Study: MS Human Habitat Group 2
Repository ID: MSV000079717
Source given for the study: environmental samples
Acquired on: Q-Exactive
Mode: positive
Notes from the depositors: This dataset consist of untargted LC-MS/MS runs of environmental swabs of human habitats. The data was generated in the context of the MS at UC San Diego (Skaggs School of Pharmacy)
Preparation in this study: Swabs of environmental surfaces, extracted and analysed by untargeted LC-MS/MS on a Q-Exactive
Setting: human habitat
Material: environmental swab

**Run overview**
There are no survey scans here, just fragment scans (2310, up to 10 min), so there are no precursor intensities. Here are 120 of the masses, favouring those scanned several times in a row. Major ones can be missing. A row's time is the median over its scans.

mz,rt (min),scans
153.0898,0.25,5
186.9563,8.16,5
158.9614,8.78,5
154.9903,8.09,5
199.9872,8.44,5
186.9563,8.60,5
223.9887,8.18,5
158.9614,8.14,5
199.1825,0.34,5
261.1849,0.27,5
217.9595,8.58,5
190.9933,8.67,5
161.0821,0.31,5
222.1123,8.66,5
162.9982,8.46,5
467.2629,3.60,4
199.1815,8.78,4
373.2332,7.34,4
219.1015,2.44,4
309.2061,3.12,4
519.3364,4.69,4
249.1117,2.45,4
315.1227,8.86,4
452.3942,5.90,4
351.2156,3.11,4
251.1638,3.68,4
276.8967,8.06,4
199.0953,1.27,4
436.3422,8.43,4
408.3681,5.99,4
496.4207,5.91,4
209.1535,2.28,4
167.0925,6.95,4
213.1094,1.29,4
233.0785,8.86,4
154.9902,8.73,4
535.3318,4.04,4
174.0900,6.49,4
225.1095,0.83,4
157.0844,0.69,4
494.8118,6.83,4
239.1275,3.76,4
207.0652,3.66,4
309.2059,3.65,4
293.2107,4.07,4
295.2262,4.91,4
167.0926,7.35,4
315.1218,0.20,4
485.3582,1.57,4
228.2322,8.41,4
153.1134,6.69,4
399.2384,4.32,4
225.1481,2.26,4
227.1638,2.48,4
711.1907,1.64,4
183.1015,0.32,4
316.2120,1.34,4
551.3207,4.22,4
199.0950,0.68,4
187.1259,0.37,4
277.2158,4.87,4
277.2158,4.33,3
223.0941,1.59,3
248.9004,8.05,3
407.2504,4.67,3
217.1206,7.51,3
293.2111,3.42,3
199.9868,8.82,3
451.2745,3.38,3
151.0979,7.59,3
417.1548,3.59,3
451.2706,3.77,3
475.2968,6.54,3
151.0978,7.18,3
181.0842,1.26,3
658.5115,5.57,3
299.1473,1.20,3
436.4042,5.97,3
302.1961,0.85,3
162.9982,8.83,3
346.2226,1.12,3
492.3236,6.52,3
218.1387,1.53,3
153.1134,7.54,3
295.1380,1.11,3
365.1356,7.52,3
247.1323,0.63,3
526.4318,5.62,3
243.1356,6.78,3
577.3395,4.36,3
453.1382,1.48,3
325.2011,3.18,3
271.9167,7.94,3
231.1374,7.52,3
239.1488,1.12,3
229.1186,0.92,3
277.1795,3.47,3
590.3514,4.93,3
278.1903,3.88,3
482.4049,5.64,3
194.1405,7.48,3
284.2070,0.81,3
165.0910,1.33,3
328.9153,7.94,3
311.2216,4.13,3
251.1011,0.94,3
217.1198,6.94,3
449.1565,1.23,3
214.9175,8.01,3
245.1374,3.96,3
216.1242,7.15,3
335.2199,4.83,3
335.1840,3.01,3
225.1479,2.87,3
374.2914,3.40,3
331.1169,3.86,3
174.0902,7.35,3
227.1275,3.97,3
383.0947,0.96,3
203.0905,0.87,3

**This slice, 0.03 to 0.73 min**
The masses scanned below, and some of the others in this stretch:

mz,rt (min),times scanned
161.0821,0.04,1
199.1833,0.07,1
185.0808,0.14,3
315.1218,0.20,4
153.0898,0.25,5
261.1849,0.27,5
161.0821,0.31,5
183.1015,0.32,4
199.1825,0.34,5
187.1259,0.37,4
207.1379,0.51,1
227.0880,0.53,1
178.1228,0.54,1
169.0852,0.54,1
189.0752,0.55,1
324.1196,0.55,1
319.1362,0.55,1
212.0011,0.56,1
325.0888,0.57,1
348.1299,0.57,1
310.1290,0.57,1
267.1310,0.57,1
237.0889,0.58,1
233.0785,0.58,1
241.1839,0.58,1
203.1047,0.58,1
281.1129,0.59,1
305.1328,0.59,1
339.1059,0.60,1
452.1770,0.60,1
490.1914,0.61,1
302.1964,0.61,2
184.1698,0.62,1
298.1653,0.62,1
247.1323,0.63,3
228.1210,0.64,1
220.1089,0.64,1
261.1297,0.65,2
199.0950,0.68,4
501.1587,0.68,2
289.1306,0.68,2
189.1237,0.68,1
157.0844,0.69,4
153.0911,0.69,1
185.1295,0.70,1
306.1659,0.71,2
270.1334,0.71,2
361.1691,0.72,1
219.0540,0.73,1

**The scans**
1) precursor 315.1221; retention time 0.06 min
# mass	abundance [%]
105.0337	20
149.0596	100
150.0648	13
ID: [M+H]+ of C18H18O5; probably Diethylene glycol dibenzoate, O=C(OCCOCCOC(=O)c1ccccc1)c1ccccc1 or a near isomer. Estimated probability 0.89.
Possible structures for C18H18O5 [M+H]+ (probability):
- Diethylene glycol dibenzoate, O=C(OCCOCCOC(=O)c1ccccc1)c1ccccc1 42%
- none of these 58%
Peak assignments:
- 149.0596 C9H9O2+
- 105.0337 C7H5O+

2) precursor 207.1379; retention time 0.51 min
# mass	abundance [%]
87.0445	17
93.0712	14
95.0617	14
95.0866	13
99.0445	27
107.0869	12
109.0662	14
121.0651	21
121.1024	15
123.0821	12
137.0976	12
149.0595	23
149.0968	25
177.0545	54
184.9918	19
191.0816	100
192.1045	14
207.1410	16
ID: Tentative composition C13H19O2+.

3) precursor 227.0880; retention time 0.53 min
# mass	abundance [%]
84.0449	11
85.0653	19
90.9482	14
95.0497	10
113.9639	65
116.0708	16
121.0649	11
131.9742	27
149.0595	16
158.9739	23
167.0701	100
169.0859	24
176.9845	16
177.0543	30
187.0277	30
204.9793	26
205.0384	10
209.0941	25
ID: By mass alone: 85.0653 C5H9O+. Formula: undetermined. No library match.

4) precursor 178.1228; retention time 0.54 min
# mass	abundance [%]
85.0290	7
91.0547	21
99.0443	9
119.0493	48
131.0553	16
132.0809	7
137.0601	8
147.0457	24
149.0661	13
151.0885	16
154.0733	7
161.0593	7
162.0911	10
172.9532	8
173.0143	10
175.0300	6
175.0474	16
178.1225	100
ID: Likely formula C11H15NO ([M+H]+, ion C11H16NO+).

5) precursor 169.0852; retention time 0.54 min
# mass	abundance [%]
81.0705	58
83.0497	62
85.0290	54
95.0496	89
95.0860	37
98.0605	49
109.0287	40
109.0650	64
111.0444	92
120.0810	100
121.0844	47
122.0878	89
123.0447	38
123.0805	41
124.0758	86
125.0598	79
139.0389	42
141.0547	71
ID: Precursor loses C2H4 to 141.0547, C2H4O2 to 109.0650, C2H2O3 to 95.0860. By mass alone: 141.0547 C7H9O3+, 139.0389 C7H7O3+, 125.0598 C7H9O2+, 124.0758 C7H10NO+, 123.0447 C7H7O2+, 120.0810 C8H10N+, 111.0444 C6H7O2+, 109.0650 C7H9O+, 109.0287 C6H5O2+, 98.0605 C5H8NO+, 95.0860 C7H11+, 95.0496 C6H7O+, 85.0290 C4H5O2+, 83.0497 C5H7O+, 81.0705 C6H9+. Commonly read as 120.0810 (phenylalanine immonium), though other structures fit. Formula: undetermined. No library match.

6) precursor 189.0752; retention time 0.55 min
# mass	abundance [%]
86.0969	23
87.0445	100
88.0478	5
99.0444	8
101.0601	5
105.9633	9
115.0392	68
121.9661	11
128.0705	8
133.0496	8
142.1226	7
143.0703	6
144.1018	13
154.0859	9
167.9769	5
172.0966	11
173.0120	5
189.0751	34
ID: By mass alone: 143.0703 C7H11O3+, 128.0705 C6H10NO2+, 115.0392 C5H7O3+, 99.0444 C5H7O2+, 87.0445 C4H7O2+. Formula: undetermined. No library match.

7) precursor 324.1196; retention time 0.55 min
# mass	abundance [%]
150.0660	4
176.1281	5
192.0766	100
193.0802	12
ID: Precursor loses C5H8O4 to 192.0766. Formula candidates: C14H18N3O6+, score 0.31. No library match.

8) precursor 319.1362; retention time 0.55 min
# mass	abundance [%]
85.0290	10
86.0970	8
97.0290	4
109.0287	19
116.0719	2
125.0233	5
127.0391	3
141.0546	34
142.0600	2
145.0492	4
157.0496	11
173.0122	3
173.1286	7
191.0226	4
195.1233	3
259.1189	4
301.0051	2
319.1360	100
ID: By mass alone: 173.1286 C8H17N2O2+, 141.0546 C7H9O3+, 127.0391 C6H7O3+, 125.0233 C6H5O3+, 109.0287 C6H5O2+, 97.0290 C5H5O2+, 86.0970 C5H12N+, 85.0290 C4H5O2+. Commonly read as 86.0970 (leucine or isoleucine immonium), though other structures fit. Formula: undetermined. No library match.

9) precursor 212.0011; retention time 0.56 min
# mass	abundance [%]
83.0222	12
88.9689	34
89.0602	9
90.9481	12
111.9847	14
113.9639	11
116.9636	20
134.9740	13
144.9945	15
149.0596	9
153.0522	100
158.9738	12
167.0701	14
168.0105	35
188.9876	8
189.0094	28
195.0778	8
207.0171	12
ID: Reads as iron adduct ion (FeC7H10NO3+). Estimated probability 0.93.

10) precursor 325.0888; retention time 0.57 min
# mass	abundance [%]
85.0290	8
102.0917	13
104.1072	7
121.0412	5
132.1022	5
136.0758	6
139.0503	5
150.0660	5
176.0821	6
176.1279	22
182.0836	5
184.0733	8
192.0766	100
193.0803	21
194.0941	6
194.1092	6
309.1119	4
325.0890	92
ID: Tentative composition C13H18NaO8+. This scan alone may not settle the call. Estimated probability 0.84.
Peak assignments:
- 325.0890 C13H18NaO8+ (precursor)
- 85.0290 C4H5O2+

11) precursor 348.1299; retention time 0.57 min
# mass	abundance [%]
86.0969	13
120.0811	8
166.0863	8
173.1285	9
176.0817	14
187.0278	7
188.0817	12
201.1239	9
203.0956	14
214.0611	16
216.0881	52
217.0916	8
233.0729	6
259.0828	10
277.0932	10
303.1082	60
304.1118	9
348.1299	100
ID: [M+H]+ of C15H17N5O5; probably Kinetin Riboside, OCC1OC(n2cnc3c(NCc4ccco4)ncnc32)C(O)C1O or a near isomer. Estimated probability 0.89.
Possible structures for C15H17N5O5 [M+H]+ (probability):
- Kinetin Riboside, OCC1OC(n2cnc3c(NCc4ccco4)ncnc32)C(O)C1O 47%
- CC#Cc1nc(N)c2c(C(N)=O)cn(C3OC(CO)C(O)C3O)c2n1 6%
- none of these 47%
Peak assignments:
- 348.1299 C15H18N5O5+ (precursor)
- 303.1082 C14H15N4O4+
- 277.0932 C12H13N4O4+
- 259.0828 C12H11N4O3+
- 216.0881 C10H10N5O+
- 214.0611 C11H8N3O2+
- 188.0817 C10H10N3O+
- 176.0817 C9H10N3O+
- 166.0863 C9H12NO2+
- 120.0811 C8H10N+
- 86.0969 C5H12N+

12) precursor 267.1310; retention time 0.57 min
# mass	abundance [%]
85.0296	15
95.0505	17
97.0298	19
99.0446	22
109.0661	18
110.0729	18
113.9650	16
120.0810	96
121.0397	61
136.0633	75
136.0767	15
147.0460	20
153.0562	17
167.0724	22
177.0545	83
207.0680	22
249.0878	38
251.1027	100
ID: By mass alone: 99.0446 C5H7O2+. Formula: undetermined. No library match.

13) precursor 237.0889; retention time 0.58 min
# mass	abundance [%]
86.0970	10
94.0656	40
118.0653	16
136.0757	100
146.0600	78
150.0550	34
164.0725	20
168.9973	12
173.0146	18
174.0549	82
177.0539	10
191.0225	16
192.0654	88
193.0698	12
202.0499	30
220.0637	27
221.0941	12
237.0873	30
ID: Reads as calcium adduct ion (CaC7H19NO5+). Estimated probability 0.56.

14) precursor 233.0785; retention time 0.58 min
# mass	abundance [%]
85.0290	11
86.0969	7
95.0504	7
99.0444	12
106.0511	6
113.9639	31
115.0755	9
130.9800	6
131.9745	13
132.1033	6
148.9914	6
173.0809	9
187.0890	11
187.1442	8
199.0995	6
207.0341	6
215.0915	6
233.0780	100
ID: By mass alone: 115.0755 C6H11O2+, 99.0444 C5H7O2+, 86.0969 C5H12N+, 85.0290 C4H5O2+. Commonly read as 86.0969 (leucine or isoleucine immonium), though other structures fit. Formula: undetermined. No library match.

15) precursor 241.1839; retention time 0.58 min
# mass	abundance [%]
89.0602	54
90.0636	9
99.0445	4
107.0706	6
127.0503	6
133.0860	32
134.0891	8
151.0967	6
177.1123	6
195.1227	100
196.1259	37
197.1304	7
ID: Formula: undetermined. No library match.

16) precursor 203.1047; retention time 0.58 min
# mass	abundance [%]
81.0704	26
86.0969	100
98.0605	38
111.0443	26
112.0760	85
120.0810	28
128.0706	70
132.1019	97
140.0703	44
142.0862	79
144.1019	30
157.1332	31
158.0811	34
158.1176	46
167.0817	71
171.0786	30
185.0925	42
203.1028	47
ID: Precursor loses CH4O to 171.0786. By mass alone: 132.1019 C6H14NO2+, 112.0760 C6H10NO+, 111.0443 C6H7O2+, 98.0605 C5H8NO+, 86.0969 C5H12N+, 81.0704 C6H9+. Commonly read as 86.0969 (leucine or isoleucine immonium), though other structures fit. Formula: undetermined. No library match.

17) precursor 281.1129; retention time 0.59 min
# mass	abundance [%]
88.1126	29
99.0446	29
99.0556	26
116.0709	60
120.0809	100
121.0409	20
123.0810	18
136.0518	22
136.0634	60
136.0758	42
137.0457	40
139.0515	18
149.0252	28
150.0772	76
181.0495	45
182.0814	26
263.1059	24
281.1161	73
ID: By mass alone: 137.0457 C5H5N4O+, 136.0758 C8H10NO+, 120.0809 C8H10N+, 116.0709 C5H10NO2+, 99.0556 C4H7N2O+, 99.0446 C5H7O2+, 88.1126 C5H14N+. Commonly read as 136.0758 (tyrosine immonium), 120.0809 (phenylalanine immonium), though other structures fit. Formula: undetermined. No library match.

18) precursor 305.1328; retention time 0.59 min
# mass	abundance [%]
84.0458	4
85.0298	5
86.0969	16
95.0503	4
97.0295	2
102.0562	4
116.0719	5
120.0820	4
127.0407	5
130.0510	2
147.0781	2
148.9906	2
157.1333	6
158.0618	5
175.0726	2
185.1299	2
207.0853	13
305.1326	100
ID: By mass alone: 86.0969 C5H12N+. Commonly read as 86.0969 (leucine or isoleucine immonium), though other structures fit. Formula: undetermined. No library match.

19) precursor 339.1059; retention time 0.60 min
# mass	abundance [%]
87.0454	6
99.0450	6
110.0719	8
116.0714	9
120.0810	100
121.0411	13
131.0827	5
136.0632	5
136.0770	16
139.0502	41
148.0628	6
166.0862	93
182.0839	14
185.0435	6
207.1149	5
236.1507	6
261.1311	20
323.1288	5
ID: By mass alone: 139.0502 C6H7N2O2+, 120.0810 C8H10N+. Commonly read as 120.0810 (phenylalanine immonium), though other structures fit. Formula candidates: C10H20N4O7P+, score 0.12. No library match.

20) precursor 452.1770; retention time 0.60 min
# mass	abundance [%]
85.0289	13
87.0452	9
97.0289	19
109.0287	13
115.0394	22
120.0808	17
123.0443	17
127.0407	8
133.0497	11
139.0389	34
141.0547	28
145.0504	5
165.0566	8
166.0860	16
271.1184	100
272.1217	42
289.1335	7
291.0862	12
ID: Tentatively COc1cc(OC2OC(COC3OCC(O)(CO)C3O)C(O)C(O)C2O)ccc1O or a related isomer (C18H26O12, [M+NH4]+). Estimated probability 0.51.
Peak assignments:
- 291.0862 C15H15O6+
- 271.1184 C13H19O6+
- 166.0860 C9H12NO2+
- 145.0504 C6H9O4+
- 141.0547 C7H9O3+
- 139.0389 C7H7O3+
- 133.0497 C5H9O4+
- 123.0443 C7H7O2+
- 115.0394 C5H7O3+
- 109.0287 C6H5O2+
- 97.0289 C5H5O2+
- 85.0289 C4H5O2+

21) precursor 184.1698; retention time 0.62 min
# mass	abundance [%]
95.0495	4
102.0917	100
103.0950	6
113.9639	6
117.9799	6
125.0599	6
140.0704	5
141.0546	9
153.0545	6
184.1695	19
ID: Likely formula C11H21NO ([M+H]+, ion C11H22NO+). Estimated probability 0.75.
Peak assignments:
- 184.1695 C11H22NO+ (precursor)
- 102.0917 C5H12NO+
- 95.0495 C6H7O+

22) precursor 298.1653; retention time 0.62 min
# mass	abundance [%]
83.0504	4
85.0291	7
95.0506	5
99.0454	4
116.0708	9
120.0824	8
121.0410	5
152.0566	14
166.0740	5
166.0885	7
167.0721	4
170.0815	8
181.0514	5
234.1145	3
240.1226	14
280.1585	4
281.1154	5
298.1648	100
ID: By mass alone: 170.0815 C8H12NO3+, 116.0708 C5H10NO2+, 85.0291 C4H5O2+. Formula: undetermined. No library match.

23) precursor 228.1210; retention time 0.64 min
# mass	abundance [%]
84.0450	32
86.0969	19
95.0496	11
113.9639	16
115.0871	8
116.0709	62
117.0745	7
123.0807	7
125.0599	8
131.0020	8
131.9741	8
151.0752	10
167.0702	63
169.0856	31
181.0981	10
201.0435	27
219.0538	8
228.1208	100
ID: Tentative composition C9H19NNaO4+. This ion alone may not settle the call. Estimated probability 0.87.
Peak assignments:
- 228.1208 C9H19NNaO4+ (precursor)
- 169.0856 C9H13O3+
- 151.0752 C9H11O2+
- 125.0599 C7H9O2+
- 116.0709 C5H10NO2+
- 95.0496 C6H7O+
- 86.0969 C5H12N+
- 84.0450 C4H6NO+

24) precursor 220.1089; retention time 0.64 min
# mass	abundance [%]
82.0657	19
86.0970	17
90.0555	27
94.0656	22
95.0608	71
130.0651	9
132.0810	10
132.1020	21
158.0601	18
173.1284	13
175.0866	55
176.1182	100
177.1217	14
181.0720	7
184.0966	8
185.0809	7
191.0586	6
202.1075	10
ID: Likely formula C11H13N3O2 ([M+H]+, ion C11H14N3O2+). Estimated probability 0.77.
Peak assignments:
- 176.1182 C10H14N3+
- 175.0866 C10H11N2O+
- 158.0601 C10H8NO+
- 132.0810 C9H10N+
- 130.0651 C9H8N+
- 95.0608 C5H7N2+
- 94.0656 C6H8N+
- 90.0555 C3H8NO2+
- 82.0657 C5H8N+

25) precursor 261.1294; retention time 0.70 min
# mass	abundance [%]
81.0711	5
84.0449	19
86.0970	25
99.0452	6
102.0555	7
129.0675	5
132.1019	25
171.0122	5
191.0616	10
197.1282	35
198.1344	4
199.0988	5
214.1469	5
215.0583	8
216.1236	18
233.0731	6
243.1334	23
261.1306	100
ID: Formula: undetermined. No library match.

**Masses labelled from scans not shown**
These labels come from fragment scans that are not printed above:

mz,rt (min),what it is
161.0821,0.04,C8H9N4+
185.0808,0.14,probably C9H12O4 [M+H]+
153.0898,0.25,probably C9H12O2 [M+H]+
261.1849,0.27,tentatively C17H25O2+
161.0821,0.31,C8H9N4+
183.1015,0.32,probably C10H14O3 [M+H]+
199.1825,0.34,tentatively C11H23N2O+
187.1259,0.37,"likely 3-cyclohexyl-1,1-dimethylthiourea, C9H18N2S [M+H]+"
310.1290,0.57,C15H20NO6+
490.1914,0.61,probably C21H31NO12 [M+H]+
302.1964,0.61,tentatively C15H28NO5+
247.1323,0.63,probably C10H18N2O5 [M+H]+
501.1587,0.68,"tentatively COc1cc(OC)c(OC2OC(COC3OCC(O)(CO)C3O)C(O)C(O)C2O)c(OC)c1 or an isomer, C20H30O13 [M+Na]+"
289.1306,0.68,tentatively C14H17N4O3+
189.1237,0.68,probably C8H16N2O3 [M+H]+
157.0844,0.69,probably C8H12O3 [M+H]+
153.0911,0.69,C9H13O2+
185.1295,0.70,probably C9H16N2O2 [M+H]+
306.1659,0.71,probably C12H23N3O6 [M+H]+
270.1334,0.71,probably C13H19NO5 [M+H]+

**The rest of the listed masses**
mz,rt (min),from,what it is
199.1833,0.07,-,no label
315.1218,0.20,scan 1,"likely Diethylene glycol dibenzoate or an isomer, C18H18O5 [M+H]+, usually a lab contaminant"
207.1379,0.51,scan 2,tentatively C13H19O2+
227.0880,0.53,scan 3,no label
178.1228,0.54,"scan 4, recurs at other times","probably C11H15NO [M+H]+ (perhaps background, or a peak's tail)"
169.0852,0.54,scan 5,no label
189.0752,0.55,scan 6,no label
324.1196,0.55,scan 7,no label
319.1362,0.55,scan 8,no label
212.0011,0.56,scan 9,probably an iron adduct ion
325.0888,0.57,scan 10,tentatively C13H18NaO8+
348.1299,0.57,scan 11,"likely Kinetin Riboside or an isomer, C15H17N5O5 [M+H]+"
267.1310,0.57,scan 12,no label
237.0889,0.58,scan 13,probably a calcium adduct ion
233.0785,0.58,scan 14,no label
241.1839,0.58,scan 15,no label
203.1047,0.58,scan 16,no label
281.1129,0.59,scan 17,no label
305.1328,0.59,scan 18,no label
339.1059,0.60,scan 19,no label
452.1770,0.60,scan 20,"tentatively COc1cc(OC2OC(COC3OCC(O)(CO)C3O)C(O)C(O)C2O)ccc1O or an isomer, C18H26O12 [M+NH4]+"
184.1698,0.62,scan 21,probably C11H21NO [M+H]+
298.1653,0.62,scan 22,no label
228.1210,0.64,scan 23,tentatively C9H19NNaO4+
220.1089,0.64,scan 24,probably C11H13N3O2 [M+H]+
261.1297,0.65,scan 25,no label
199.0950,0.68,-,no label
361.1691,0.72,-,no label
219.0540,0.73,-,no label